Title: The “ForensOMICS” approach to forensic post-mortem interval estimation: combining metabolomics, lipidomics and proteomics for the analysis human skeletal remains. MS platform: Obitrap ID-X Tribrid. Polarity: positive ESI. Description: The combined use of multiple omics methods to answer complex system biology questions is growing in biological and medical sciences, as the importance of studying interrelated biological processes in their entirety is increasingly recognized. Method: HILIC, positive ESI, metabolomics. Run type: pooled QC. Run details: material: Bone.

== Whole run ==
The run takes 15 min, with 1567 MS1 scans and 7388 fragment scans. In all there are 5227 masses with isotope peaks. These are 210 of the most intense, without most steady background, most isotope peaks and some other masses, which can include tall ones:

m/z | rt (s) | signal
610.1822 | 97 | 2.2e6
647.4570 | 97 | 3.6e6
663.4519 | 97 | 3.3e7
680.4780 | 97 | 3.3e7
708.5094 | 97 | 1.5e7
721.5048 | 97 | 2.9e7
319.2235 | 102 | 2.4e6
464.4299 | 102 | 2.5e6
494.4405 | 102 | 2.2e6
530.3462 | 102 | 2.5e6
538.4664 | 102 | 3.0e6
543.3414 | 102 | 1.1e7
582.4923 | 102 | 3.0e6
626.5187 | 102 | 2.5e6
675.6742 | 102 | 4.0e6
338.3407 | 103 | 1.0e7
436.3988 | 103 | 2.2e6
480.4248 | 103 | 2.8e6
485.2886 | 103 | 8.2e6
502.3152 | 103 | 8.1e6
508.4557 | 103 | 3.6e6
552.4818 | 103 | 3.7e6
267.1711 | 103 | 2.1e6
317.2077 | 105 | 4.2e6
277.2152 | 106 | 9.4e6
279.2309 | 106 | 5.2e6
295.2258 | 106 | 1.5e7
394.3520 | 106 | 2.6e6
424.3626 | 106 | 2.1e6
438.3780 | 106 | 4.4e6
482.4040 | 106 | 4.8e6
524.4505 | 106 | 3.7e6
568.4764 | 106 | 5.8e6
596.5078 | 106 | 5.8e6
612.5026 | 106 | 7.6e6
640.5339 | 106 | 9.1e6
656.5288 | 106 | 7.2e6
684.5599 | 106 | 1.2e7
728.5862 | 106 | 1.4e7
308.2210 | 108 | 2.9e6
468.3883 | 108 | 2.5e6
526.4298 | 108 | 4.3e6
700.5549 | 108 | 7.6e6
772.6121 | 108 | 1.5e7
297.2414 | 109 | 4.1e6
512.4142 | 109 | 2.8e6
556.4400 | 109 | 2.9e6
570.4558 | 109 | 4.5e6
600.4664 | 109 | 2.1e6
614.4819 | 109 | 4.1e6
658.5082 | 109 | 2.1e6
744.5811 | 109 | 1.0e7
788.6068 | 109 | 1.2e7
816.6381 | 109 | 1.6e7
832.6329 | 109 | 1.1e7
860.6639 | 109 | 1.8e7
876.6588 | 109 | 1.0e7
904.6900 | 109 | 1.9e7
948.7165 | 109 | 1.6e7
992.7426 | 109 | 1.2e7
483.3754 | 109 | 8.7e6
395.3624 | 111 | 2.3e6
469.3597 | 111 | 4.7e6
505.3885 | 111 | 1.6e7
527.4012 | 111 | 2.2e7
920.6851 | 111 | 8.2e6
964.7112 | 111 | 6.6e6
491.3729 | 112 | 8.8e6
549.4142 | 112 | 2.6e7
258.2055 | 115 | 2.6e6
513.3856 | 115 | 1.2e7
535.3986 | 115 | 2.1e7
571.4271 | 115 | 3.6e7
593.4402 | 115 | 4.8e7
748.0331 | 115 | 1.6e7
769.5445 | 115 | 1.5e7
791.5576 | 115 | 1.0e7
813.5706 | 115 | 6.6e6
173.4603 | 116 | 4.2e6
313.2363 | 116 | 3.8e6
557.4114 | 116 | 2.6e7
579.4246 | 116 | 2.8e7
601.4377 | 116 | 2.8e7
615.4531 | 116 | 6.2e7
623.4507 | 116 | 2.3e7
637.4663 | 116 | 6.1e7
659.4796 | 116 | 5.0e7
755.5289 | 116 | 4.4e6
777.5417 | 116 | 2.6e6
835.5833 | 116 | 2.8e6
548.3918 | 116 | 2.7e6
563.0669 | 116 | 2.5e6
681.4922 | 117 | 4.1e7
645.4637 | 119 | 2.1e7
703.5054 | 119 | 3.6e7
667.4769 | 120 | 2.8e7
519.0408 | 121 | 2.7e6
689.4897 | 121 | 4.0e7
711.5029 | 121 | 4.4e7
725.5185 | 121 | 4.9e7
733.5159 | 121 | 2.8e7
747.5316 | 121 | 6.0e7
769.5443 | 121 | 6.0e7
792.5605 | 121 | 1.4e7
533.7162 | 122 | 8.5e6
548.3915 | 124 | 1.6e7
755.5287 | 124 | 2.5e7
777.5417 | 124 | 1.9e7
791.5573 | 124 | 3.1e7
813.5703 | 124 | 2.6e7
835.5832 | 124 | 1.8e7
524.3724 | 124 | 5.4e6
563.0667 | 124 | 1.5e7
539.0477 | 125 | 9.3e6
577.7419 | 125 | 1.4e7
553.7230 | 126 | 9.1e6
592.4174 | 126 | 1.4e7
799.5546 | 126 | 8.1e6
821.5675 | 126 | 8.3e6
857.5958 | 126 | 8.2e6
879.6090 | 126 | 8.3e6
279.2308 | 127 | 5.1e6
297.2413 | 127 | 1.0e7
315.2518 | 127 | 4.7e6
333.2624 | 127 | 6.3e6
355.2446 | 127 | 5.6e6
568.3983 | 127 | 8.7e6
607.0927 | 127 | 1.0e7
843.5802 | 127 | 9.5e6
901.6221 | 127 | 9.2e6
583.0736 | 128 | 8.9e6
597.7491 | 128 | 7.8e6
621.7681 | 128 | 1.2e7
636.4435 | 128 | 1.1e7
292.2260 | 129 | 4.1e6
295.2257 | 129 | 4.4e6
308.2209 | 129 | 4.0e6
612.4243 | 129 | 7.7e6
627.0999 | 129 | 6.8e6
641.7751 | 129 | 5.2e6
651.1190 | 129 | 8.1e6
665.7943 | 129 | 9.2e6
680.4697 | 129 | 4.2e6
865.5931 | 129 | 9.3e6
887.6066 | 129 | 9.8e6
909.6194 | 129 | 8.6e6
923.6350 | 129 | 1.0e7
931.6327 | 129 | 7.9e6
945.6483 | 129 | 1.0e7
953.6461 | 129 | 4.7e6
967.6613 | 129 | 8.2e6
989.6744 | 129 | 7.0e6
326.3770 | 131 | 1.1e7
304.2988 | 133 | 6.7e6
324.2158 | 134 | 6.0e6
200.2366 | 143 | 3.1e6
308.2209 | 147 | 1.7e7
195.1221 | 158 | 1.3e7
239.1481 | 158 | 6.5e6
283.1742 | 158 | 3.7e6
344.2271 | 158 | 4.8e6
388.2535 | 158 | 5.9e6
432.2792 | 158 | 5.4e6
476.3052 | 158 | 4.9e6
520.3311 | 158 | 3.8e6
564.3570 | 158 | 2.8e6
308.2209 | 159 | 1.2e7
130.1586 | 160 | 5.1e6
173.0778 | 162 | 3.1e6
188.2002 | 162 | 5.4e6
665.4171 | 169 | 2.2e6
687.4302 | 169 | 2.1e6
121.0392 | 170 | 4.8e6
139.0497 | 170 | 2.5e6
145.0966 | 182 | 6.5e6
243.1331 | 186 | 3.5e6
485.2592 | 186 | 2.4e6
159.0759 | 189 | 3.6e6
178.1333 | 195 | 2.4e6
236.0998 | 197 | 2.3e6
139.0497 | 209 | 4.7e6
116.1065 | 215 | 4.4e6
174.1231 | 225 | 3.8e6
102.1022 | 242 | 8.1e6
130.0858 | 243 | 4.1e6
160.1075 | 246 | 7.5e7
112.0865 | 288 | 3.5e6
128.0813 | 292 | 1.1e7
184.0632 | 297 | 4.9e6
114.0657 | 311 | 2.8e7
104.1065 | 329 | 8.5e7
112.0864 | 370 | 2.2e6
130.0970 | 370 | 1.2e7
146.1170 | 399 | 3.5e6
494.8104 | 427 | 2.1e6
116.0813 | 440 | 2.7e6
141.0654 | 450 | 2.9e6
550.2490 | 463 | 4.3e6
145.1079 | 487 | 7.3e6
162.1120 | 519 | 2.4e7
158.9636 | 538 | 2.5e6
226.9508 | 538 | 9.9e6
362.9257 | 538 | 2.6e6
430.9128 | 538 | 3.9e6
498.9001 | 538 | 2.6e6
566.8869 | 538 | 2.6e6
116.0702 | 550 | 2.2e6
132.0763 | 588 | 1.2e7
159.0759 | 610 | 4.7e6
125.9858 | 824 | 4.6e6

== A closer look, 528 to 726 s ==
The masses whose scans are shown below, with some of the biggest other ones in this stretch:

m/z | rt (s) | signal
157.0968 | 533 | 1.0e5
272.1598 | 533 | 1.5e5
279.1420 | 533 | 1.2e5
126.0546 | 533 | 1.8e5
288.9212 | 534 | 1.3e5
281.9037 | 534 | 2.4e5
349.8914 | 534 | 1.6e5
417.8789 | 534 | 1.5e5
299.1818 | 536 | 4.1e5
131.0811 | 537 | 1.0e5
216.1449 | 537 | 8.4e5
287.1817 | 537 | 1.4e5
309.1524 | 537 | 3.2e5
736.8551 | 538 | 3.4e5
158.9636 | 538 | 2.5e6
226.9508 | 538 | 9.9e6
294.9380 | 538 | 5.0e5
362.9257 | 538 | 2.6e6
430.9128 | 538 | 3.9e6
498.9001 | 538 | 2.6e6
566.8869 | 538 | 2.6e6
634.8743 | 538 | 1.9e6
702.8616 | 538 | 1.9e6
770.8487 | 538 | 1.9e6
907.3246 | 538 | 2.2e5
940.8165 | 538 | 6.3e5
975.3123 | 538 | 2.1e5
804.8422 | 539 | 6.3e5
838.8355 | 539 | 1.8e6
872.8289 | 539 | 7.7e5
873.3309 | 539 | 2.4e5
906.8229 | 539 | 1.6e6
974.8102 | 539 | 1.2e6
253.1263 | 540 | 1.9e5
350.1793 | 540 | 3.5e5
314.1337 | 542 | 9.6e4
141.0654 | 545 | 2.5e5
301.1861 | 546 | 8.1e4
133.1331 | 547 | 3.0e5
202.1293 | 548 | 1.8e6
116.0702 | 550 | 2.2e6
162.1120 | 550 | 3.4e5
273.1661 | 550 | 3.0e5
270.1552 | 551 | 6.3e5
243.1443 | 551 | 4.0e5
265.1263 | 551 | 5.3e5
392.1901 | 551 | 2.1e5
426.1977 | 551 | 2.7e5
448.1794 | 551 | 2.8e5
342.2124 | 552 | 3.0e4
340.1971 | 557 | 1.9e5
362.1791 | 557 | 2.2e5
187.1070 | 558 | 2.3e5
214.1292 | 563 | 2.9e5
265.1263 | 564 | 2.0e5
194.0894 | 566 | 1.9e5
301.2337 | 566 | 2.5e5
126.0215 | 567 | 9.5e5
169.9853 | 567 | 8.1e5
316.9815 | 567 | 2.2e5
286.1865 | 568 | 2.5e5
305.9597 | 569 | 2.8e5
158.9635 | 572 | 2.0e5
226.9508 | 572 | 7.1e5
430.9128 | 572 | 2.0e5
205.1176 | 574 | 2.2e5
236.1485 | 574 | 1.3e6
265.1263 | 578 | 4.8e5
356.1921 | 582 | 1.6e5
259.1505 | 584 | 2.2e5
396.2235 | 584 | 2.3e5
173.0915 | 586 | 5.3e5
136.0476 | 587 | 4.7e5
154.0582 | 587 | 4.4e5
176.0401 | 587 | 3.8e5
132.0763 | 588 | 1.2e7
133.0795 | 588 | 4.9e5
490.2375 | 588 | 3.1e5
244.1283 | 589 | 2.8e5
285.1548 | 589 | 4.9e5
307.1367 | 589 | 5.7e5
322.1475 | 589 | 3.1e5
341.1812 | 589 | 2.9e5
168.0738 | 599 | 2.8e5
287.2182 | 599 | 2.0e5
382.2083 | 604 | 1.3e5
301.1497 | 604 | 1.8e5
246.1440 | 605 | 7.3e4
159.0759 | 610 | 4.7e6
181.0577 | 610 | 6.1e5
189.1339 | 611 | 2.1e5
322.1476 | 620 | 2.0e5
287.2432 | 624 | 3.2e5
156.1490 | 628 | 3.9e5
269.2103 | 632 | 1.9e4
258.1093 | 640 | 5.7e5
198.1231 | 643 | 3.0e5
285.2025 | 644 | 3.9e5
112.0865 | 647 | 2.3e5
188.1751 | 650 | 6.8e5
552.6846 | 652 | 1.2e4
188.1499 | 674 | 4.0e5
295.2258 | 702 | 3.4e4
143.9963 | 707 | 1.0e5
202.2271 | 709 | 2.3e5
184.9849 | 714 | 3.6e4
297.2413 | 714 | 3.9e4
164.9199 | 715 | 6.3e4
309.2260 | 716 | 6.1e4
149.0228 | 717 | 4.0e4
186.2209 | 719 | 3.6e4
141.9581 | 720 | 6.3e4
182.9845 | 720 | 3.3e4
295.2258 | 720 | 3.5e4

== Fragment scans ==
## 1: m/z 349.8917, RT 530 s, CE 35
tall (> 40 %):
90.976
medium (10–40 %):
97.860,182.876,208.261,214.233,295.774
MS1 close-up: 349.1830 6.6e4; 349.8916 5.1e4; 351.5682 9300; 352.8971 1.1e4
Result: Likely inorganic or metal-containing ion. Estimated probability 0.65.

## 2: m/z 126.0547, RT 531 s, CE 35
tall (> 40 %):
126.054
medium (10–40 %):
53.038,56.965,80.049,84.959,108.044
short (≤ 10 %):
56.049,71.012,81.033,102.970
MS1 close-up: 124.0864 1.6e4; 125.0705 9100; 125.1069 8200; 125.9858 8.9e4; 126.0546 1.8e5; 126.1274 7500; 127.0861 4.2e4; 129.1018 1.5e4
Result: Ion formula C6H8NO2+; adduct and structure open. Possibly formed in the source. Estimated probability 0.98.
Peak formulas, by exact mass: 53.038 C4H5+; 56.049 C3H6N+; 71.012 C3H3O2+; 80.049 C5H6N+; 81.033 C5H5O+; 108.044 C6H6NO+; 126.054 precursor

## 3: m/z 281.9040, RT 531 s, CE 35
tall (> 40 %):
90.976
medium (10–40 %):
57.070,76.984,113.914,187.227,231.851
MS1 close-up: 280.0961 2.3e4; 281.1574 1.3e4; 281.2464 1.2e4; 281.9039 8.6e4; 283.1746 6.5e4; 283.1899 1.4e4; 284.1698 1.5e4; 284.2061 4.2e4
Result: Likely inorganic or metal-containing ion. Estimated probability 0.65.

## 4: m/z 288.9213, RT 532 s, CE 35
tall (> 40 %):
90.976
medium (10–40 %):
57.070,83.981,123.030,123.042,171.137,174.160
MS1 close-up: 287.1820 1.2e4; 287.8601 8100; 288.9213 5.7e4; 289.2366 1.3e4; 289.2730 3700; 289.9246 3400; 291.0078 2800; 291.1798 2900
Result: No formula scored well. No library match.

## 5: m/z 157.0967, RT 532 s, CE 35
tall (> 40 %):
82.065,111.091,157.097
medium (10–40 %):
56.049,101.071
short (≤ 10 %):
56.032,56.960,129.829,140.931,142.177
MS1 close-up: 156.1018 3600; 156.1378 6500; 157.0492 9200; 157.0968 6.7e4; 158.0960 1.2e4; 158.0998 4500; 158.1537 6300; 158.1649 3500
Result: Ion formula C7H13N2O2+; adduct and structure open. Estimated probability 1.00. Class: Carboxylic acids and derivatives. Possibly formed in the source.
Peak formulas, by exact mass: 56.049 C3H6N+; 82.065 C5H8N+; 101.071 C4H9N2O+; 111.091 C6H11N2+; 157.097 precursor

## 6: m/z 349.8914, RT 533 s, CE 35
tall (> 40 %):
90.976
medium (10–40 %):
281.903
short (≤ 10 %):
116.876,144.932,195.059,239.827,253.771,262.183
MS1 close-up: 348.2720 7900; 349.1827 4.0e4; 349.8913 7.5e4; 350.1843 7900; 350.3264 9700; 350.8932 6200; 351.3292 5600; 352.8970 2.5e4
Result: Likely inorganic or metal-containing ion. Estimated probability 0.65.

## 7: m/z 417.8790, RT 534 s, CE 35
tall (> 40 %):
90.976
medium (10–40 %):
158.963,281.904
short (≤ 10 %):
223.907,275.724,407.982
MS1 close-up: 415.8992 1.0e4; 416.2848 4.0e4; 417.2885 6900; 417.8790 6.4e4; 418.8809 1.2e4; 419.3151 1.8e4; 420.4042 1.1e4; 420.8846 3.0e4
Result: Likely inorganic or metal-containing ion. A better scan would help confirm this. Estimated probability 0.78.

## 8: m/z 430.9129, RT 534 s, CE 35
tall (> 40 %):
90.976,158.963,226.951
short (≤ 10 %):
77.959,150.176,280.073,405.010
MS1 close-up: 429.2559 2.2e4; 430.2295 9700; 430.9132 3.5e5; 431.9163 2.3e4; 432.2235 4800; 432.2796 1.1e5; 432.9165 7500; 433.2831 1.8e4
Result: Likely salt cluster ion. Estimated probability 0.84.

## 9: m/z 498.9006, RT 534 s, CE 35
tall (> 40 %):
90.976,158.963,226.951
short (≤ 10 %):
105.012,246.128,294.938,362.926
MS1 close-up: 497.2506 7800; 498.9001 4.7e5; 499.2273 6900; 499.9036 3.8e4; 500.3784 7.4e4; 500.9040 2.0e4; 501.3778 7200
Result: Likely salt cluster ion. Estimated probability 0.96.

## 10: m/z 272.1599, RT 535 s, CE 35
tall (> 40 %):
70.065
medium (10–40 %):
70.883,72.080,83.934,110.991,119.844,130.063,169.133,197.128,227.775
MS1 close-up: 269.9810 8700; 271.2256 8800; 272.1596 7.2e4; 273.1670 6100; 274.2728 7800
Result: Best ion formula, uncertain: C12H22N3O4+. A better scan would help confirm this. Estimated probability 0.83.
Peak formulas, by exact mass: 70.065 C4H8N+; 72.080 C4H10N+; 169.133 C9H17N2O+; 197.128 C10H17N2O2+
Candidates for C12H21N3O4 [M+H]+, with the chance of each: Pro-Val-Gly, CC(C)C(NC(=O)C1CCCN1)C(=O)NCC(=O)O 0.14; Val-Pro-Gly, CC(C)C(N)C(=O)N1CCCC1C(=O)NCC(=O)O 0.10; none of these 0.76

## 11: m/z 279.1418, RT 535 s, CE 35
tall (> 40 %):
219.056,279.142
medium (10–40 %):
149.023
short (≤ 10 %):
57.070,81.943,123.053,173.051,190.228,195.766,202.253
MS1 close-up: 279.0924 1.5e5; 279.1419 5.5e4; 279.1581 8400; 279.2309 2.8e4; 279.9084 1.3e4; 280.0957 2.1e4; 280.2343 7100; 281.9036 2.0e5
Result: Ion formula C11H20N4NaO3+; adduct and structure open. Another ion of the same compound would help confirm this. The spectrum may be mixed.

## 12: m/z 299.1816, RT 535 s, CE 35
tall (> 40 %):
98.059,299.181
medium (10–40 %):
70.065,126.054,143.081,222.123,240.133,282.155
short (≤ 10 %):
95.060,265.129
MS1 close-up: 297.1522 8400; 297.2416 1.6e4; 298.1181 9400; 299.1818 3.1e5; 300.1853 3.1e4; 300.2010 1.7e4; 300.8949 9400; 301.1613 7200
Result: C12H23N6O3+; most likely C12H22N6O3 as [M+H]+. No structure assigned. Estimated probability 0.93. Class: Carboxylic acids and derivatives.
Peak formulas, by exact mass: 70.065 C4H8N+; 95.060 C5H7N2+; 98.059 C5H8NO+; 126.054 C6H8NO2+; 143.081 C6H11N2O2+; 222.123 C11H16N3O2+; 240.133 C11H18N3O3+; 282.155 C12H20N5O3+; 299.181 precursor
Candidates for C12H22N6O3 [M+H]+, with the chance of each: NC(=O)C(CCCN=C(N)N)NC(=O)CN1CCCC1=O (in silico) 0.09; NC(=O)C(CCCN=C(N)N)NC(=O)C1CCCN1C=O (in silico) 0.05; none of these 0.86

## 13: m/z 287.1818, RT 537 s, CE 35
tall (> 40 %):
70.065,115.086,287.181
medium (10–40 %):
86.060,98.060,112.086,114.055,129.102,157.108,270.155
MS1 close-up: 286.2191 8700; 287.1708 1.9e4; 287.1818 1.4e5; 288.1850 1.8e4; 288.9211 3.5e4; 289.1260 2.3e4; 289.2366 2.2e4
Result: C11H23N6O3+; most likely C11H22N6O3 as [M+H]+. No structure assigned. Estimated probability 0.97. Class: Carboxylic acids and derivatives.
Peak formulas, by exact mass: 70.065 C4H8N+; 86.060 C4H8NO+; 98.060 C5H8NO+; 112.086 C5H10N3+; 114.055 C5H8NO2+; 115.086 C5H11N2O+; 129.102 C6H13N2O+; 157.108 C6H13N4O+; 270.155 C11H20N5O3+; 287.181 precursor

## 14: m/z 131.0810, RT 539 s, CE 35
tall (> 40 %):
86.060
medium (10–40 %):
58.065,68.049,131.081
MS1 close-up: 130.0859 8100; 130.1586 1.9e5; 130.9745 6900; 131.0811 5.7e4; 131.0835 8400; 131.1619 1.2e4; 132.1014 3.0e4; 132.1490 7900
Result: C5H11N2O2+; most likely C5H10N2O2 as [M+H]+. No structure assigned. Estimated probability 0.99. Class: Carboxylic acids and derivatives.
Peak formulas, by exact mass: 58.065 C3H8N+; 68.049 C4H6N+; 86.060 C4H8NO+; 131.081 precursor
Candidates for C5H10N2O2 [M+H]+, with the chance of each: 4-hydroxypyrrolidine-2-carboxamide, NC(=O)C1CC(O)CN1 0.28; N-(3-hydroxypyrrolidin-2-yl)formamide, O=CNC1NCCC1O 0.03; none of these 0.69

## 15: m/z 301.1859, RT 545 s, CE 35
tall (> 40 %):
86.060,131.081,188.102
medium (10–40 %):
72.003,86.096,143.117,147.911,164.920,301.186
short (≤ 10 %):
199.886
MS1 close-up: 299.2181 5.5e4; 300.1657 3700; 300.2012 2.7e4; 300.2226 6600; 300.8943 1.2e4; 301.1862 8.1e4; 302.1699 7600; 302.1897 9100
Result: C13H25N4O4+; most likely C13H24N4O4 as [M+H]+. No structure assigned. Estimated probability 1.00. Class: Carboxylic acids and derivatives.
Peak formulas, by exact mass: 86.060 C4H8NO+; 86.096 C5H12N+; 131.081 C5H11N2O2+; 143.117 C7H15N2O+; 188.102 C7H14N3O3+; 301.186 precursor
Candidates for C13H24N4O4 [M+H]+, with the chance of each: CC(C)CC(N)C(=O)NCC(=O)N1CC(O)CC1C(N)=O (in silico) 0.14; CCC(C)C(N)C(=O)NCC(=O)N1CC(O)CC1C(N)=O (in silico) 0.08; none of these 0.78

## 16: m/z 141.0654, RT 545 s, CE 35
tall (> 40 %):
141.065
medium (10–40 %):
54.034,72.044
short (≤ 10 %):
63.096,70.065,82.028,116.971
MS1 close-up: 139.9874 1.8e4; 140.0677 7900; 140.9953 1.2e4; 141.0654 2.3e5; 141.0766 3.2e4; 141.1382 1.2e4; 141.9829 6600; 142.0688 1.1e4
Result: C6H9N2O2+; most likely C6H8N2O2 as [M+H]+. No structure assigned. Estimated probability 0.96.
Peak formulas, by exact mass: 54.034 C3H4N+; 70.065 C4H8N+; 72.044 C3H6NO+; 82.028 C4H4NO+; 141.065 precursor

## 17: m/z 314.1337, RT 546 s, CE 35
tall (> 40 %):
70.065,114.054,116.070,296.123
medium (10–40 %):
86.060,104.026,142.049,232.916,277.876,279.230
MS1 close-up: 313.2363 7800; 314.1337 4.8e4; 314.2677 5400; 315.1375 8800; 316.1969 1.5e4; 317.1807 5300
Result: C13H20N3O6+; most likely C13H19N3O6 as [M+H]+. No structure assigned. Estimated probability 0.96. Class: Carboxylic acids and derivatives.
Peak formulas, by exact mass: 70.065 C4H8N+; 86.060 C4H8NO+; 114.054 C5H8NO2+; 116.070 C5H10NO2+; 142.049 C6H8NO3+; 296.123 C13H18N3O5+

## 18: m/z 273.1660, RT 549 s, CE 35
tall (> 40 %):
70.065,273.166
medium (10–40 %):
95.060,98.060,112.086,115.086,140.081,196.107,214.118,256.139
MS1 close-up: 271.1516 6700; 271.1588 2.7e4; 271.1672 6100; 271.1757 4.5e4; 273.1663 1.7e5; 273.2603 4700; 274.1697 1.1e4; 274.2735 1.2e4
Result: C10H21N6O3+; most likely C10H20N6O3 as [M+H]+. No structure assigned. Estimated probability 0.98. Class: Carboxylic acids and derivatives.
Peak formulas, by exact mass: 70.065 C4H8N+; 95.060 C5H7N2+; 98.060 C5H8NO+; 112.086 C5H10N3+; 115.086 C5H11N2O+; 140.081 C6H10N3O+; 196.107 C9H14N3O2+; 214.118 C9H16N3O3+; 256.139 C10H18N5O3+; 273.166 precursor

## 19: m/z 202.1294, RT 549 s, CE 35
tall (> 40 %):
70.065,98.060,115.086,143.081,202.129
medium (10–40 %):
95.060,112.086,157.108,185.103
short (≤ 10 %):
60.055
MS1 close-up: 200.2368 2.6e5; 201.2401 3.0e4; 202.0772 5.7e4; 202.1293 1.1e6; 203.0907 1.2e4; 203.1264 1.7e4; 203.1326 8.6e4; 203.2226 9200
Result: C7H16N5O2+; most likely C7H15N5O2 as [M+H]+. No structure assigned. Estimated probability 0.99. Class: Carboxylic acids and derivatives.
Peak formulas, by exact mass: 70.065 C4H8N+; 95.060 C5H7N2+; 98.060 C5H8NO+; 112.086 C5H10N3+; 115.086 C5H11N2O+; 143.081 C6H11N2O2+; 157.108 C6H13N4O+; 185.103 C7H13N4O2+; 202.129 precursor
Candidates for C7H15N5O2 [M+H]+, with the chance of each: NC(N)=NCCCC(N)C(=O)NC=O (in silico) 0.08; 5-(diaminomethylideneamino)-2-formamidopentanamide, NC(=O)C(CCCN=C(N)N)NC=O (in silico) 0.07; 2-(diaminomethylideneamino)-5-formamidopentanamide, NC(=O)C(CCCNC=O)N=C(N)N 0.03; none of these 0.82

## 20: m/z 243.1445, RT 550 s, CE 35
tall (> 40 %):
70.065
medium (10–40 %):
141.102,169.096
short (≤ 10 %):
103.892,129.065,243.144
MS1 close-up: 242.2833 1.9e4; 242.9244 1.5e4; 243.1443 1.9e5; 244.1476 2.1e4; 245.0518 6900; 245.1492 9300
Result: C10H19N4O3+; most likely C10H18N4O3 as [M+H]+. No structure assigned. Estimated probability 1.00. Class: Carboxylic acids and derivatives.
Peak formulas, by exact mass: 70.065 C4H8N+; 129.065 C5H9N2O2+; 141.102 C7H13N2O+; 169.096 C8H13N2O2+; 243.144 precursor
Candidates for C10H18N4O3 [M+H]+, with the chance of each: CC(NC(=O)C1CCCN1)C(=O)NCC(N)=O (in silico) 0.23; none of these 0.77

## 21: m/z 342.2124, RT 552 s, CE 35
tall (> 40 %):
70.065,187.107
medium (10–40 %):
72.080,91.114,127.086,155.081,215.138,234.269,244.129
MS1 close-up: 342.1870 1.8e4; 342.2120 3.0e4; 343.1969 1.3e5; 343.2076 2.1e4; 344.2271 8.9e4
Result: Ion formula C15H28N5O4+; adduct and structure open. Another ion of the same compound would help confirm this. Estimated probability 0.95.
Peak formulas, by exact mass: 70.065 C4H8N+; 72.080 C4H10N+; 127.086 C6H11N2O+; 155.081 C7H11N2O2+; 187.107 C8H15N2O3+; 215.138 C10H19N2O3+; 244.129 C10H18N3O4+

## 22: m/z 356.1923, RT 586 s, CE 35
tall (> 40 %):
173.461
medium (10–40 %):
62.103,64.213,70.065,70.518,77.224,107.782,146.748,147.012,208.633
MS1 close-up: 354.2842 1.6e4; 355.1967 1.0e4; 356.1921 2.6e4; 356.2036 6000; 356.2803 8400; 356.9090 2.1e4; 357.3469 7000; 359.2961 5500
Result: Best ion formula, uncertain: C15H26N5O5+. A better scan would help confirm this. Much of the strong signal is not assigned to this ion.

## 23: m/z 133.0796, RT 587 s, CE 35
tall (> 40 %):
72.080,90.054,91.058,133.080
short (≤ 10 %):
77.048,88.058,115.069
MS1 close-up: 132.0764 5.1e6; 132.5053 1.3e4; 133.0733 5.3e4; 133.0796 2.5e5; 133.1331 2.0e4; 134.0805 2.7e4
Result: Ion formula C4H10N3O2+; adduct and structure open. What was isolated is the M+1 isotope of that ion.

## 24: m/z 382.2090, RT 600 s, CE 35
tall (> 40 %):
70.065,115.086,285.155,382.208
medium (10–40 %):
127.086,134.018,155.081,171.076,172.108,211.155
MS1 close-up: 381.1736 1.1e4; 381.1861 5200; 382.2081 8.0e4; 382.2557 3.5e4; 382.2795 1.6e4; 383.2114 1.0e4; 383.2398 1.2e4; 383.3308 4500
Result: C17H28N5O5+; most likely C17H27N5O5 as [M+H]+. No structure assigned. Estimated probability 0.72.
Peak formulas, by exact mass: 70.065 C4H8N+; 115.086 C5H11N2O+; 127.086 C6H11N2O+; 155.081 C7H11N2O2+; 171.076 C7H11N2O3+; 172.108 C7H14N3O2+; 211.155 C10H19N4O+; 285.155 C12H21N4O4+; 382.208 precursor
Candidates for C17H27N5O5 [M+H]+, with the chance of each: NC(=O)C1CCCN1C(=O)CNC(=O)C1CC(O)CN1C(=O)C1CCCN1 (in silico) 0.16; none of these 0.84

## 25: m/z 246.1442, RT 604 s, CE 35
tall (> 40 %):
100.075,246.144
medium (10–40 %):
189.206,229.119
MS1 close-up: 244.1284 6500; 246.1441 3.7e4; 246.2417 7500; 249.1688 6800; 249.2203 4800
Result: Best ion formula, uncertain: C10H20N3O4+. Estimated probability 0.83.
Peak formulas, by exact mass: 100.075 C5H10NO+; 246.144 precursor

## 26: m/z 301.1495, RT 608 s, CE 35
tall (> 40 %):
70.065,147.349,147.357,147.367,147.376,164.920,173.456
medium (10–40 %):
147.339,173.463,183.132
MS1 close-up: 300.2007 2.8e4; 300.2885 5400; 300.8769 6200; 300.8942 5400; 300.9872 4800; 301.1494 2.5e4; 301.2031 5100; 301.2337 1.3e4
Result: Ion formula C12H21N4O5+; adduct and structure open. A better scan would help confirm this. Much of the strong signal is not assigned to this ion. The spectrum may be mixed.

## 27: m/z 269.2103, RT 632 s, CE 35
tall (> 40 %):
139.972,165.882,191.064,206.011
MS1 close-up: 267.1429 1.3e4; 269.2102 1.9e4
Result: Best ion formula, uncertain: C16H29O3+. Much of the strong signal is not assigned to this ion.

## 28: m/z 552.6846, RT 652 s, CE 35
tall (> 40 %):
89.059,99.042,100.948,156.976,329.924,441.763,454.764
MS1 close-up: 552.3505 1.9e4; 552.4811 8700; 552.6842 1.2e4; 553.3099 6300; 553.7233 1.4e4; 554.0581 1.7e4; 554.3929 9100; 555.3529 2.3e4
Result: Likely inorganic or metal-containing ion. Estimated probability 0.65. The spectrum may be mixed.

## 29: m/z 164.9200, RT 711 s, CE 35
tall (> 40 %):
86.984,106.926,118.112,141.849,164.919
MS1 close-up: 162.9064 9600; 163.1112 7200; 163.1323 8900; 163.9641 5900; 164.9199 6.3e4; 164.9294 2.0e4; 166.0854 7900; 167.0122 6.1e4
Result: Likely inorganic or metal-containing ion. Estimated probability 0.65.

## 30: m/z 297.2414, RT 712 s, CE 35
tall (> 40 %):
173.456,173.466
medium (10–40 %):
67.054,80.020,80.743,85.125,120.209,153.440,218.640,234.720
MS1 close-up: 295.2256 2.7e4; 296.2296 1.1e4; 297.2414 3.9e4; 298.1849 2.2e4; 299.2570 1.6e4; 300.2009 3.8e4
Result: Best ion formula, uncertain: C18H33O3+. Much of the strong signal is not assigned to this ion.

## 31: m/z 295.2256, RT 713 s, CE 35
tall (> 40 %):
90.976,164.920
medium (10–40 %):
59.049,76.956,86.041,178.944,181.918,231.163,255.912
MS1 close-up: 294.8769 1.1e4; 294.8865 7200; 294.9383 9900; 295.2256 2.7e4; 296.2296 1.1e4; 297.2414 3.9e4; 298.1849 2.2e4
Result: Ion formula C18H31O3+; adduct and structure open. A better scan would help confirm this. Much of the strong signal is not assigned to this ion. The spectrum may be mixed.

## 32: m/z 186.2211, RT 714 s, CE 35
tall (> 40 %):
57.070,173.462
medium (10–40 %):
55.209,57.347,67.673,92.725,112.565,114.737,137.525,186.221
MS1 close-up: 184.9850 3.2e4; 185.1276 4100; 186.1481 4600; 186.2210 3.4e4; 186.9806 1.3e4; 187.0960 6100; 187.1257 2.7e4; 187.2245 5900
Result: Ion formula C12H28N+; adduct and structure open. A better scan would help confirm this. Much of the strong signal is not assigned to this ion.

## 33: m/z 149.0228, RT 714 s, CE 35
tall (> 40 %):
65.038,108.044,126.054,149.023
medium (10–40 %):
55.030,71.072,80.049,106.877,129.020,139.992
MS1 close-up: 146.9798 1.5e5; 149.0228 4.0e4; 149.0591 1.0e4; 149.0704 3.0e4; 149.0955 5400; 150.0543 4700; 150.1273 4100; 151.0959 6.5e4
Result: Best ion formula, uncertain: C8H5O3+. Much of the strong signal is not assigned to this ion. The spectrum may be mixed.

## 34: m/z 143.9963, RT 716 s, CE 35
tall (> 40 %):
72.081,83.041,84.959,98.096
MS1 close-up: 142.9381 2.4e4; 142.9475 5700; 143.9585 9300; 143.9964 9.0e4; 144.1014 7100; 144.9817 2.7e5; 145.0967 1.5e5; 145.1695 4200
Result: Likely inorganic or metal-containing ion. A better scan would help confirm this. Estimated probability 0.78.

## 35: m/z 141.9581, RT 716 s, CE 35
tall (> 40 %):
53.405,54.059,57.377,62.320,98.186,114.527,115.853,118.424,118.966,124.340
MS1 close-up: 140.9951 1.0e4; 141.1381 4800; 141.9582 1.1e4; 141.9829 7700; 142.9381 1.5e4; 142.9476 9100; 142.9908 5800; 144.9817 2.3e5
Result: Likely inorganic or metal-containing ion. A better scan would help confirm this. Estimated probability 0.78.

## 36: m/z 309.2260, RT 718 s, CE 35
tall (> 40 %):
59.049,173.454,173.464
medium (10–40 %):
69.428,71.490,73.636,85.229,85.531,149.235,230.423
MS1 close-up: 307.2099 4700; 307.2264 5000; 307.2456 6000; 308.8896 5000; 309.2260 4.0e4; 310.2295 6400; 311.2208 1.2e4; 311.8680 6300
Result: Best ion formula, uncertain: C15H33O6+. A better scan would help confirm this. Much of the strong signal is not assigned to this ion.

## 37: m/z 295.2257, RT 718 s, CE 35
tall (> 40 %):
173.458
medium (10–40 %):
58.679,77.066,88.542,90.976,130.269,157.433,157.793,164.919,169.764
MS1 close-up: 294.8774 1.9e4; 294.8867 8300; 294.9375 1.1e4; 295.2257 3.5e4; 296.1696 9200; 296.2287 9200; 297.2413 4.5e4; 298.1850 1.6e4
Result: Ion formula C18H31O3+; adduct and structure open. A better scan would help confirm this. Much of the strong signal is not assigned to this ion. The spectrum may be mixed.

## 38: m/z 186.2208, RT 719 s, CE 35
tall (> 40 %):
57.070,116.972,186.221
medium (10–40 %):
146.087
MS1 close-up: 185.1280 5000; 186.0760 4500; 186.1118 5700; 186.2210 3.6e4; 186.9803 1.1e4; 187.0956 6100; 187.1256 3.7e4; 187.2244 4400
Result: Ion formula C12H28N+; adduct and structure open. Estimated probability 0.94. Class: Organonitrogen compounds.
Peak formulas, by exact mass: 57.070 C4H9+; 186.221 precursor

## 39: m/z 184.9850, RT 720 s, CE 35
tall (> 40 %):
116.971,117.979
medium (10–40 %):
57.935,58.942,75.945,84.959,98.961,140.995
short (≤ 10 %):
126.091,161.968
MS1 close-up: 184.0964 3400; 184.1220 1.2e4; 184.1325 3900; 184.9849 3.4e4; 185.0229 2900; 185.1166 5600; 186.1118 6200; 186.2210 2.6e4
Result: Likely inorganic or metal-containing ion. Estimated probability 0.80.

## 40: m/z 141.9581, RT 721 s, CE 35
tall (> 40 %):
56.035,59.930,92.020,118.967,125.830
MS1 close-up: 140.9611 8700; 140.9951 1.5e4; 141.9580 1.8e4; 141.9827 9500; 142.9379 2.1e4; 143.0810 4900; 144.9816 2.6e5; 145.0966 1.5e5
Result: Likely inorganic or metal-containing ion. Estimated probability 0.65.

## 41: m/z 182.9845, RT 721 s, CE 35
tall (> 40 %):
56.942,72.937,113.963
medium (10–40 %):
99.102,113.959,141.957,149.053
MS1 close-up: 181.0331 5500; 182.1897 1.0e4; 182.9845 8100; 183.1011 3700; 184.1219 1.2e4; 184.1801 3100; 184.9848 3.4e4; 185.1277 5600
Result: Likely inorganic or metal-containing ion. Estimated probability 0.65.

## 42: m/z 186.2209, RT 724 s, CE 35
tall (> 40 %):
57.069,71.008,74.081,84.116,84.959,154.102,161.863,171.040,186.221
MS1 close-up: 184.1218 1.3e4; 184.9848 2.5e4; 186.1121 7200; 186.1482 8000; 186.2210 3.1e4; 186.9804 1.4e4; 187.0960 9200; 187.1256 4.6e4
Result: Best ion formula, uncertain: C12H28N+. Much of the strong signal is not assigned to this ion.

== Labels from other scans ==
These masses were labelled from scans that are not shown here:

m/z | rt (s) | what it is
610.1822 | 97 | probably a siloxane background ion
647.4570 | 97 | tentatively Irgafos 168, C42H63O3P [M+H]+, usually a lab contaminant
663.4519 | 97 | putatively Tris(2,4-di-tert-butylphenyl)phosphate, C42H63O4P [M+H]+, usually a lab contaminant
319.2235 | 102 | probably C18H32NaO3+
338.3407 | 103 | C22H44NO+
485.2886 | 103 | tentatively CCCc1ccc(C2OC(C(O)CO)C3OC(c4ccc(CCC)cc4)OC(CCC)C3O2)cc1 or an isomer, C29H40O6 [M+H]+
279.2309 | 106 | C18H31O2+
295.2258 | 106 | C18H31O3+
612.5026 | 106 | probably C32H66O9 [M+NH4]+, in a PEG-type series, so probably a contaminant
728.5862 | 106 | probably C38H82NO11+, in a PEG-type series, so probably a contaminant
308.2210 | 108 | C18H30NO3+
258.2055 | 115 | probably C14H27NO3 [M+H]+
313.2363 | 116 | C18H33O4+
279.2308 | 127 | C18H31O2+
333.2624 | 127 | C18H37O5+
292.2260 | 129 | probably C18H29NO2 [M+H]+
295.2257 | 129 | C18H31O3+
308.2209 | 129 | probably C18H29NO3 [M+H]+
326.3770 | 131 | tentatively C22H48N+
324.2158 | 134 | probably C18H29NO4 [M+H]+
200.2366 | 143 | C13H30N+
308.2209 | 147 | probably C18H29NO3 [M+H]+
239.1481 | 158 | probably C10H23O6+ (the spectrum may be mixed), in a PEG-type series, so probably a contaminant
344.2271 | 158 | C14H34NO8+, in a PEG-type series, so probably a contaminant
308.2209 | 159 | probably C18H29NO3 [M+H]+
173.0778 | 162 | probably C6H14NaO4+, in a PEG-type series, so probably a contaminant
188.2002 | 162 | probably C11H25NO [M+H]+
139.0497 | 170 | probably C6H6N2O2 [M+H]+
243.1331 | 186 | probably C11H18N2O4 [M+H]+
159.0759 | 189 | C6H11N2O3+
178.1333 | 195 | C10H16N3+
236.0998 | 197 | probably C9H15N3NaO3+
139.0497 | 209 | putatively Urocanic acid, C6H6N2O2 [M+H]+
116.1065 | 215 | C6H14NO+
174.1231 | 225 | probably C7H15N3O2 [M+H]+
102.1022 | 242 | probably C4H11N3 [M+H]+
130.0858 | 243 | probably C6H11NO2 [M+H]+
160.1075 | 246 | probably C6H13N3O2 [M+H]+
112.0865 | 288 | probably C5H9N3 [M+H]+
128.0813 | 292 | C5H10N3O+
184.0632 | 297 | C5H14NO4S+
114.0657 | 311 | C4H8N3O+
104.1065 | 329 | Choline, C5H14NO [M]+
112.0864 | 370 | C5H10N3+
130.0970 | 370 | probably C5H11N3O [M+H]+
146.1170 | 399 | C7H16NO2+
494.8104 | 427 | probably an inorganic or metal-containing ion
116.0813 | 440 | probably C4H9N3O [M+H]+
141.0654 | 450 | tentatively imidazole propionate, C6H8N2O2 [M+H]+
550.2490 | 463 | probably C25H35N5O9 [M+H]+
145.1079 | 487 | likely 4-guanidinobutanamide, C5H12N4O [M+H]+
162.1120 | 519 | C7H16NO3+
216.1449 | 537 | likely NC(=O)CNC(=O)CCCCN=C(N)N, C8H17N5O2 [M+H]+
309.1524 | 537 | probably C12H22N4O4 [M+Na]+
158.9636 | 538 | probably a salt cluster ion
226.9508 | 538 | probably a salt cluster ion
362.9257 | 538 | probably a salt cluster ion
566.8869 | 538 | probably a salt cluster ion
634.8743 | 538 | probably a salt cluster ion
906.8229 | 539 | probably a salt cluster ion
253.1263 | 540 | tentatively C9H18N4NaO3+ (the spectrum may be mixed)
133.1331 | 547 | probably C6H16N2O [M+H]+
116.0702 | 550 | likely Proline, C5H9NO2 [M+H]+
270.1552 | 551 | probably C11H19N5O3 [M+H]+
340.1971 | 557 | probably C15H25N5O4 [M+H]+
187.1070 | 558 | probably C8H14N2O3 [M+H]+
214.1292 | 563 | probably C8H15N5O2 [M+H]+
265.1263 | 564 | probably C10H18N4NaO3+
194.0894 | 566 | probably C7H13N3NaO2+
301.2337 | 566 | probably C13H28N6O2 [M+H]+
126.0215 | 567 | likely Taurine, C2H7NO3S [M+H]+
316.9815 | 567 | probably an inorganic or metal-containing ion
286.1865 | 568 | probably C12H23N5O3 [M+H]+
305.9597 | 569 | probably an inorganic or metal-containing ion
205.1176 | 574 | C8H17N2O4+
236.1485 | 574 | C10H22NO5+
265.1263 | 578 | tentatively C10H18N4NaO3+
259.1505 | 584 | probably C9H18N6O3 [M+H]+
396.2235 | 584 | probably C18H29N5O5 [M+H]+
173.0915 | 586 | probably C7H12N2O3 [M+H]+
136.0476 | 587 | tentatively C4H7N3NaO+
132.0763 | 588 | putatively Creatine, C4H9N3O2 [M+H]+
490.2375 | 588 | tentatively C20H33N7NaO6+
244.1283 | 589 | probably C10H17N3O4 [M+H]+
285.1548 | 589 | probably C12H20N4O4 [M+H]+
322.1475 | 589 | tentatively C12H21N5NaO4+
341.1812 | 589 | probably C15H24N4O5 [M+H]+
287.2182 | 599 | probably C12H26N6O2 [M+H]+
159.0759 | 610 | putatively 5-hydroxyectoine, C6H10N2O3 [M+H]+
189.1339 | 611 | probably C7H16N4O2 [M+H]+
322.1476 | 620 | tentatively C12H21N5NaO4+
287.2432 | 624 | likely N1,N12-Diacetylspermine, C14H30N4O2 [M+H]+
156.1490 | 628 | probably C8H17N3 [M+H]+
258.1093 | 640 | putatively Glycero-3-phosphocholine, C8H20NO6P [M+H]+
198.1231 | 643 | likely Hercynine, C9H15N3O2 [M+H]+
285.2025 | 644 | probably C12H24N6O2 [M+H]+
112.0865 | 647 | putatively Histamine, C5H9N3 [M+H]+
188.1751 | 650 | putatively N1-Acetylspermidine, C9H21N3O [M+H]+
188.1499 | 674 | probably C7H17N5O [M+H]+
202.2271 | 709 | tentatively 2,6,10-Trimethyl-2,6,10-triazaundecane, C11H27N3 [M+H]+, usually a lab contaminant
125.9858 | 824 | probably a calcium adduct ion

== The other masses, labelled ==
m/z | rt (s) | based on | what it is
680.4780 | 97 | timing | probably [M+NH4]+ of the molecule that gives 663.4519 (putatively Tris(2,4-di-tert-butylphenyl)phosphate), usually a lab contaminant
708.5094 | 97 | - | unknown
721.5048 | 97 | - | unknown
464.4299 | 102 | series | likely a PEG-type polymer or detergent, one of a series 44.026 Da apart in neutral mass
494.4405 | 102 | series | likely a PEG-type polymer or detergent, one of a series 44.026 Da apart in neutral mass
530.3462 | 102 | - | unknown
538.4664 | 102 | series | likely a PEG-type polymer or detergent, one of a series 44.026 Da apart in neutral mass
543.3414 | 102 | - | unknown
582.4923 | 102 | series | likely a PEG-type polymer or detergent, one of a series 44.026 Da apart in neutral mass
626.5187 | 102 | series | likely a PEG-type polymer or detergent, one of a series 44.026 Da apart in neutral mass
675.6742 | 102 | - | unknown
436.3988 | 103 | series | likely a PEG-type polymer or detergent, one of a series 44.026 Da apart in neutral mass
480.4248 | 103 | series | likely a PEG-type polymer or detergent, one of a series 44.026 Da apart in neutral mass
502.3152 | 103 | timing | probably [M+NH4]+ of the molecule that gives 485.2886 (C29H40O6)
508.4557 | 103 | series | likely a PEG-type polymer or detergent, one of a series 44.026 Da apart in neutral mass
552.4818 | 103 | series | likely a PEG-type polymer or detergent, one of a series 44.026 Da apart in neutral mass
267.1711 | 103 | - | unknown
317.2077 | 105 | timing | probably [M+Na]+ of the molecule that gives 295.2258 (C18H30O3)
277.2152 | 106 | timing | probably [M+H-H2O]+ of the molecule that gives 295.2258 (C18H30O3)
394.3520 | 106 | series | likely a PEG-type polymer or detergent, one of a series 44.026 Da apart in neutral mass
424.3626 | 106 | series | likely a PEG-type polymer or detergent, one of a series 44.026 Da apart in neutral mass
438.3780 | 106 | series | likely a PEG-type polymer or detergent, one of a series 44.026 Da apart in neutral mass
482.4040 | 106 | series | likely a PEG-type polymer or detergent, one of a series 44.026 Da apart in neutral mass
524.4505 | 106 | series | likely a PEG-type polymer or detergent, one of a series 44.026 Da apart in neutral mass
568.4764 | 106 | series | likely a PEG-type polymer or detergent, one of a series 44.026 Da apart in neutral mass
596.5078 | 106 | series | likely a PEG-type polymer or detergent, one of a series 44.026 Da apart in neutral mass
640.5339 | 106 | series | likely a PEG-type polymer or detergent, one of a series 44.026 Da apart in neutral mass
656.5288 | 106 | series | likely a PEG-type polymer or detergent, one of a series 44.026 Da apart in neutral mass
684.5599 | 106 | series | likely a PEG-type polymer or detergent, one of a series 44.026 Da apart in neutral mass
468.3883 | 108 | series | likely a PEG-type polymer or detergent, one of a series 44.026 Da apart in neutral mass
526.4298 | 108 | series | likely a PEG-type polymer or detergent, one of a series 44.026 Da apart in neutral mass
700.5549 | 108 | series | likely a PEG-type polymer or detergent, one of a series 44.026 Da apart in neutral mass
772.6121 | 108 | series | likely a PEG-type polymer or detergent, one of a series 44.026 Da apart in neutral mass
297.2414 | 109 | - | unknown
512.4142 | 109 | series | likely a PEG-type polymer or detergent, one of a series 44.026 Da apart in neutral mass
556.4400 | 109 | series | likely a PEG-type polymer or detergent, one of a series 44.026 Da apart in neutral mass
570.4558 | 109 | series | likely a PEG-type polymer or detergent, one of a series 44.026 Da apart in neutral mass
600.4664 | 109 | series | likely a PEG-type polymer or detergent, one of a series 44.026 Da apart in neutral mass
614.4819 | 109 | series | likely a PEG-type polymer or detergent, one of a series 44.026 Da apart in neutral mass
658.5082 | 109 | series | likely a PEG-type polymer or detergent, one of a series 44.026 Da apart in neutral mass
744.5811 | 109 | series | likely a PEG-type polymer or detergent, one of a series 44.026 Da apart in neutral mass
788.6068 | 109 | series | likely a PEG-type polymer or detergent, one of a series 44.026 Da apart in neutral mass
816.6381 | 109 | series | likely a PEG-type polymer or detergent, one of a series 44.026 Da apart in neutral mass
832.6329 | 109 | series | likely a PEG-type polymer or detergent, one of a series 44.026 Da apart in neutral mass
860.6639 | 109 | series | likely a PEG-type polymer or detergent, one of a series 44.026 Da apart in neutral mass
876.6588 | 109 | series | likely a PEG-type polymer or detergent, one of a series 44.026 Da apart in neutral mass
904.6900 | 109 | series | likely a PEG-type polymer or detergent, one of a series 44.026 Da apart in neutral mass
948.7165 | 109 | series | likely a PEG-type polymer or detergent, one of a series 44.026 Da apart in neutral mass
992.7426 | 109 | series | likely a PEG-type polymer or detergent, one of a series 44.026 Da apart in neutral mass
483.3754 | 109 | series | likely a PEG-type polymer or detergent, one of a series 44.026 Da apart in neutral mass
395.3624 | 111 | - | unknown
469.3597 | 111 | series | likely a PEG-type polymer or detergent, one of a series 44.026 Da apart in neutral mass
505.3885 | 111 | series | likely a PEG-type polymer or detergent, one of a series 44.026 Da apart in neutral mass
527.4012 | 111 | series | likely a PEG-type polymer or detergent, one of a series 44.026 Da apart in neutral mass
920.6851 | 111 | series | likely a PEG-type polymer or detergent, one of a series 44.026 Da apart in neutral mass
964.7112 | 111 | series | likely a PEG-type polymer or detergent, one of a series 44.026 Da apart in neutral mass
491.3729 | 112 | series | likely a PEG-type polymer or detergent, one of a series 44.026 Da apart in neutral mass
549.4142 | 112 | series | likely a PEG-type polymer or detergent, one of a series 44.026 Da apart in neutral mass
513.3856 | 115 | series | likely a PEG-type polymer or detergent, one of a series 44.026 Da apart in neutral mass
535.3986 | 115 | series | likely a PEG-type polymer or detergent, one of a series 44.026 Da apart in neutral mass
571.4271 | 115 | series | likely a PEG-type polymer or detergent, one of a series 44.026 Da apart in neutral mass
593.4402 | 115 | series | likely a PEG-type polymer or detergent, one of a series 44.026 Da apart in neutral mass
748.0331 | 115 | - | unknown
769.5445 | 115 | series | likely a PEG-type polymer or detergent, one of a series 44.026 Da apart in neutral mass
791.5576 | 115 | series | likely a PEG-type polymer or detergent, one of a series 44.026 Da apart in neutral mass
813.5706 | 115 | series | likely a PEG-type polymer or detergent, one of a series 44.026 Da apart in neutral mass
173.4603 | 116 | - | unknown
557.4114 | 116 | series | likely a PEG-type polymer or detergent, one of a series 44.026 Da apart in neutral mass
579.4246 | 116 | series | likely a PEG-type polymer or detergent, one of a series 44.026 Da apart in neutral mass
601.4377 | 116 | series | likely a PEG-type polymer or detergent, one of a series 44.026 Da apart in neutral mass
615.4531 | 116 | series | likely a PEG-type polymer or detergent, one of a series 44.026 Da apart in neutral mass
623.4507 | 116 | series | likely a PEG-type polymer or detergent, one of a series 44.026 Da apart in neutral mass
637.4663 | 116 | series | likely a PEG-type polymer or detergent, one of a series 44.026 Da apart in neutral mass
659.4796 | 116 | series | likely a PEG-type polymer or detergent, one of a series 44.026 Da apart in neutral mass
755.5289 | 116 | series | likely a PEG-type polymer or detergent, one of a series 44.026 Da apart in neutral mass
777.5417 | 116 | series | likely a PEG-type polymer or detergent, one of a series 44.026 Da apart in neutral mass
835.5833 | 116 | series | likely a PEG-type polymer or detergent, one of a series 44.026 Da apart in neutral mass
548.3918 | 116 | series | likely a PEG-type polymer or detergent, one of a series 44.026 Da apart in neutral mass
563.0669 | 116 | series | likely a PEG-type polymer or detergent, one of a series 44.026 Da apart in neutral mass
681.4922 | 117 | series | likely a PEG-type polymer or detergent, one of a series 44.026 Da apart in neutral mass
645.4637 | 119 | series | likely a PEG-type polymer or detergent, one of a series 44.026 Da apart in neutral mass
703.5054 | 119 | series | likely a PEG-type polymer or detergent, one of a series 44.026 Da apart in neutral mass
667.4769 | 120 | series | likely a PEG-type polymer or detergent, one of a series 44.026 Da apart in neutral mass
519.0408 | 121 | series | likely a PEG-type polymer or detergent, one of a series 44.026 Da apart in neutral mass
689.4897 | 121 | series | likely a PEG-type polymer or detergent, one of a series 44.026 Da apart in neutral mass
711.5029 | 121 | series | likely a PEG-type polymer or detergent, one of a series 44.026 Da apart in neutral mass
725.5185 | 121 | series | likely a PEG-type polymer or detergent, one of a series 44.026 Da apart in neutral mass
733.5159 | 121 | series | likely a PEG-type polymer or detergent, one of a series 44.026 Da apart in neutral mass
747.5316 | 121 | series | likely a PEG-type polymer or detergent, one of a series 44.026 Da apart in neutral mass
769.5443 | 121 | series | likely a PEG-type polymer or detergent, one of a series 44.026 Da apart in neutral mass
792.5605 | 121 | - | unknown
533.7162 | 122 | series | likely a PEG-type polymer or detergent, one of a series 44.026 Da apart in neutral mass
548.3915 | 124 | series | likely a PEG-type polymer or detergent, one of a series 44.026 Da apart in neutral mass
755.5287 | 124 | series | likely a PEG-type polymer or detergent, one of a series 44.026 Da apart in neutral mass
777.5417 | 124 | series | likely a PEG-type polymer or detergent, one of a series 44.026 Da apart in neutral mass
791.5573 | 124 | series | likely a PEG-type polymer or detergent, one of a series 44.026 Da apart in neutral mass
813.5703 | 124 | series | likely a PEG-type polymer or detergent, one of a series 44.026 Da apart in neutral mass
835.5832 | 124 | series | likely a PEG-type polymer or detergent, one of a series 44.026 Da apart in neutral mass
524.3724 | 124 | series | likely a PEG-type polymer or detergent, one of a series 44.026 Da apart in neutral mass
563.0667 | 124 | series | likely a PEG-type polymer or detergent, one of a series 44.026 Da apart in neutral mass
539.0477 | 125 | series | likely a PEG-type polymer or detergent, one of a series 44.026 Da apart in neutral mass
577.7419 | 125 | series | likely a PEG-type polymer or detergent, one of a series 44.026 Da apart in neutral mass
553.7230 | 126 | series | likely a PEG-type polymer or detergent, one of a series 44.026 Da apart in neutral mass
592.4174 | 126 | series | likely a PEG-type polymer or detergent, one of a series 44.026 Da apart in neutral mass
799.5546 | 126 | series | likely a PEG-type polymer or detergent, one of a series 44.026 Da apart in neutral mass
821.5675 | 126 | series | likely a PEG-type polymer or detergent, one of a series 44.026 Da apart in neutral mass
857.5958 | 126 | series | likely a PEG-type polymer or detergent, one of a series 44.026 Da apart in neutral mass
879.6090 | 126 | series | likely a PEG-type polymer or detergent, one of a series 44.026 Da apart in neutral mass
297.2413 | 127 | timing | probably [M+H-2H2O]+ of the molecule that gives 333.2624 (C18H36O5)
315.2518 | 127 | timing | probably [M+H-H2O]+ of the molecule that gives 333.2624 (C18H36O5)
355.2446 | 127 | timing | probably [M+Na]+ of the molecule that gives 333.2624 (C18H36O5)
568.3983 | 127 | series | likely a PEG-type polymer or detergent, one of a series 44.026 Da apart in neutral mass
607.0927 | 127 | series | likely a PEG-type polymer or detergent, one of a series 44.026 Da apart in neutral mass
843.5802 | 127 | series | likely a PEG-type polymer or detergent, one of a series 44.026 Da apart in neutral mass
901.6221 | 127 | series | likely a PEG-type polymer or detergent, one of a series 44.026 Da apart in neutral mass
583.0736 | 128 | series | likely a PEG-type polymer or detergent, one of a series 44.026 Da apart in neutral mass
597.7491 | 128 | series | likely a PEG-type polymer or detergent, one of a series 44.026 Da apart in neutral mass
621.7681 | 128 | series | likely a PEG-type polymer or detergent, one of a series 44.026 Da apart in neutral mass
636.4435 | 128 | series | likely a PEG-type polymer or detergent, one of a series 44.026 Da apart in neutral mass
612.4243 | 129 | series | likely a PEG-type polymer or detergent, one of a series 44.026 Da apart in neutral mass
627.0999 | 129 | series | likely a PEG-type polymer or detergent, one of a series 44.026 Da apart in neutral mass
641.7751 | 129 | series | likely a PEG-type polymer or detergent, one of a series 44.026 Da apart in neutral mass
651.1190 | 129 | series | likely a PEG-type polymer or detergent, one of a series 44.026 Da apart in neutral mass
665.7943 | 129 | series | likely a PEG-type polymer or detergent, one of a series 44.026 Da apart in neutral mass
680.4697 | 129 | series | likely a PEG-type polymer or detergent, one of a series 44.026 Da apart in neutral mass
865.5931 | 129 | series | likely a PEG-type polymer or detergent, one of a series 44.026 Da apart in neutral mass
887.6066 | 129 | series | likely a PEG-type polymer or detergent, one of a series 44.026 Da apart in neutral mass
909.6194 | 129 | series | likely a PEG-type polymer or detergent, one of a series 44.026 Da apart in neutral mass
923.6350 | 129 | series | likely a PEG-type polymer or detergent, one of a series 44.026 Da apart in neutral mass
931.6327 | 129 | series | likely a PEG-type polymer or detergent, one of a series 44.026 Da apart in neutral mass
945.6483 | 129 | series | likely a PEG-type polymer or detergent, one of a series 44.026 Da apart in neutral mass
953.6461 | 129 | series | likely a PEG-type polymer or detergent, one of a series 44.026 Da apart in neutral mass
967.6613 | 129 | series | likely a PEG-type polymer or detergent, one of a series 44.026 Da apart in neutral mass
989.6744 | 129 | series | likely a PEG-type polymer or detergent, one of a series 44.026 Da apart in neutral mass
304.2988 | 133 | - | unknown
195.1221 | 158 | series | likely a PEG-type polymer or detergent, one of a series 44.026 Da apart in neutral mass
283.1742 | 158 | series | likely a PEG-type polymer or detergent, one of a series 44.026 Da apart in neutral mass
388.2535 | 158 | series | likely a PEG-type polymer or detergent, one of a series 44.026 Da apart in neutral mass
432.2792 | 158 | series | likely a PEG-type polymer or detergent, one of a series 44.026 Da apart in neutral mass
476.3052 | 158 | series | likely a PEG-type polymer or detergent, one of a series 44.026 Da apart in neutral mass
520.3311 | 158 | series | likely a PEG-type polymer or detergent, one of a series 44.026 Da apart in neutral mass
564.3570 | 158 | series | likely a PEG-type polymer or detergent, one of a series 44.026 Da apart in neutral mass
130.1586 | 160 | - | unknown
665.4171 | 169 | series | likely a PEG-type polymer or detergent, one of a series 44.026 Da apart in neutral mass
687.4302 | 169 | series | likely a PEG-type polymer or detergent, one of a series 44.026 Da apart in neutral mass
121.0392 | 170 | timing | probably [M+H-H2O]+ of the molecule that gives 139.0497 (C6H6N2O2)
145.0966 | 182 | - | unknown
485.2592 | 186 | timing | probably [2M+H]+ of the molecule that gives 243.1331 (C11H18N2O4)
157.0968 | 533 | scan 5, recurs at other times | C7H13N2O2+ (perhaps background, or a peak's tail)
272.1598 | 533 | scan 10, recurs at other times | tentatively C12H22N3O4+ (perhaps background, or a peak's tail)
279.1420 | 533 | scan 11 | probably C11H20N4NaO3+ (the spectrum may be mixed)
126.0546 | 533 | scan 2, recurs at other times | C6H8NO2+ (perhaps background, or a peak's tail)
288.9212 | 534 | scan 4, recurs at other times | unknown (perhaps background, or a peak's tail)
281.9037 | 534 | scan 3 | probably an inorganic or metal-containing ion
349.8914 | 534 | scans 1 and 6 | probably an inorganic or metal-containing ion
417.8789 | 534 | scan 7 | probably an inorganic or metal-containing ion
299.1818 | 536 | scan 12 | probably C12H22N6O3 [M+H]+
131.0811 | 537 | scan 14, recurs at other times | probably C5H10N2O2 [M+H]+ (perhaps background, or a peak's tail)
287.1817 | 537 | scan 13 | probably C11H22N6O3 [M+H]+
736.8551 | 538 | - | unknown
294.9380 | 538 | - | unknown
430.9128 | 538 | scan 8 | probably a salt cluster ion
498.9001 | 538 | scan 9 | probably a salt cluster ion
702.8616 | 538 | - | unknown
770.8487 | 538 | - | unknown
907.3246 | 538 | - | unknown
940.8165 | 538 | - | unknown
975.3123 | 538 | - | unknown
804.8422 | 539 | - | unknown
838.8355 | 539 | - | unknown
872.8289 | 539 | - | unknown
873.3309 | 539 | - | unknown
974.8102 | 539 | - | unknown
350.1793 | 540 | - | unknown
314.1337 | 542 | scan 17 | probably C13H19N3O6 [M+H]+
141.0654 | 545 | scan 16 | probably C6H8N2O2 [M+H]+
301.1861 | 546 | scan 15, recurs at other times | probably C13H24N4O4 [M+H]+ (perhaps background, or a peak's tail)
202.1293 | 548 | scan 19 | probably C7H15N5O2 [M+H]+
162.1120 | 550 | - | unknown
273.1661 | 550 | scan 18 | probably C10H20N6O3 [M+H]+
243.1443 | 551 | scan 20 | probably C10H18N4O3 [M+H]+
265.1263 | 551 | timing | probably [M+Na]+ of the molecule that gives 243.1443 (C10H18N4O3)
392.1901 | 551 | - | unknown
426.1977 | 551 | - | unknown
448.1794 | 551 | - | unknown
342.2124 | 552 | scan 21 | probably C15H28N5O4+
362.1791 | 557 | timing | probably [M+Na]+ of the molecule that gives 340.1971 (C15H25N5O4)
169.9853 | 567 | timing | probably [M+2Na-H]+ of the molecule that gives 126.0215 (likely Taurine)
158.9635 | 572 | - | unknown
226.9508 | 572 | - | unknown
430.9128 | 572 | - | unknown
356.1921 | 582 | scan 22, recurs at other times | tentatively C15H26N5O5+ (the spectrum may be mixed) (perhaps background, or a peak's tail)
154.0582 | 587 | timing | probably [M+Na]+ of the molecule that gives 132.0763 (putatively Creatine)
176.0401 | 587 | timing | probably [M+2Na-H]+ of the molecule that gives 132.0763 (putatively Creatine)
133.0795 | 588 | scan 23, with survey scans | probably an isotope peak of 132.0763
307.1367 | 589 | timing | probably [M+Na]+ of the molecule that gives 285.1548 (C12H20N4O4)
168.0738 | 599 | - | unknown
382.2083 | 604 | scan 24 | probably C17H27N5O5 [M+H]+
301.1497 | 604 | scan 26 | probably C12H21N4O5+ (the spectrum may be mixed)
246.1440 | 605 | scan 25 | tentatively C10H20N3O4+
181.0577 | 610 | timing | probably [M+Na]+ of the molecule that gives 159.0759 (putatively 5-hydroxyectoine)
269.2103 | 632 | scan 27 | tentatively C16H29O3+ (the spectrum may be mixed)
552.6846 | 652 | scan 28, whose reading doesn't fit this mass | unknown
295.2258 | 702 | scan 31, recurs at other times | probably C18H31O3+ (the spectrum may be mixed) (perhaps background, or a peak's tail)
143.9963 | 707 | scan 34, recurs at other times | probably an inorganic or metal-containing ion (perhaps background, or a peak's tail)
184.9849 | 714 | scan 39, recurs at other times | probably an inorganic or metal-containing ion (perhaps background, or a peak's tail)
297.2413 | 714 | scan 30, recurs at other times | tentatively C18H33O3+ (the spectrum may be mixed) (perhaps background, or a peak's tail)
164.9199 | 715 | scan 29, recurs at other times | probably an inorganic or metal-containing ion (perhaps background, or a peak's tail)
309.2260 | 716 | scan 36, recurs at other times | tentatively C15H33O6+ (the spectrum may be mixed) (perhaps background, or a peak's tail)
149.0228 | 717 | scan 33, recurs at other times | tentatively C8H5O3+ (the spectrum may be mixed) (perhaps background, or a peak's tail)
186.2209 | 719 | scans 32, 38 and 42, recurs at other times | probably C12H28N+ (the spectrum may be mixed) (perhaps background, or a peak's tail)
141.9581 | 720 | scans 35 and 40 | probably an inorganic or metal-containing ion
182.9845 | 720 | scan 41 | probably an inorganic or metal-containing ion
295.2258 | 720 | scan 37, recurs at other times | probably C18H31O3+ (the spectrum may be mixed) (perhaps background, or a peak's tail)

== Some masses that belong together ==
- At 97 s, 2 masses probably come from one molecule, putatively Tris(2,4-di-tert-butylphenyl)phosphate (C42H63O4P), usually a lab contaminant: 663.4519 [M+H]+ and 680.4780 [M+NH4]+.
- At 103 s, 2 masses probably come from one molecule, tentatively CCCc1ccc(C2OC(C(O)CO)C3OC(c4ccc(CCC)cc4)OC(CCC)C3O2)cc1 or an isomer (C29H40O6): 485.2886 [M+H]+ and 502.3152 [M+NH4]+.
- At 106 s, 3 masses probably come from one molecule, C18H30O3: 295.2258 [M+H]+, 317.2077 [M+Na]+ and 277.2152 [M+H-H2O]+.
- At 127 s, 4 masses probably come from one molecule, C18H36O5: 333.2624 [M+H]+, 355.2446 [M+Na]+, 315.2518 [M+H-H2O]+ and 297.2413 [M+H-2H2O]+.
- At 170 s, 2 masses probably come from one molecule, C6H6N2O2: 139.0497 [M+H]+ and 121.0392 [M+H-H2O]+.
- At 186 s, 2 masses probably come from one molecule, C11H18N2O4: 243.1331 [M+H]+ and 485.2592 [2M+H]+.
- At 551 s, 2 masses probably come from one molecule, C10H18N4O3: 243.1443 [M+H]+ and 265.1263 [M+Na]+.
- At 557 s, 2 masses probably come from one molecule, C15H25N5O4: 340.1971 [M+H]+ and 362.1791 [M+Na]+.
- At 567 s, 2 masses probably come from one molecule, likely Taurine (C2H7NO3S): 126.0215 [M+H]+ and 169.9853 [M+2Na-H]+.
- At 588 s, 3 masses probably come from one molecule, putatively Creatine (C4H9N3O2): 132.0763 [M+H]+, 154.0582 [M+Na]+ and 176.0401 [M+2Na-H]+.
- At 589 s, 2 masses probably come from one molecule, C12H20N4O4: 285.1548 [M+H]+ and 307.1367 [M+Na]+.
- At 610 s, 2 masses probably come from one molecule, putatively 5-hydroxyectoine (C6H10N2O3): 159.0759 [M+H]+ and 181.0577 [M+Na]+.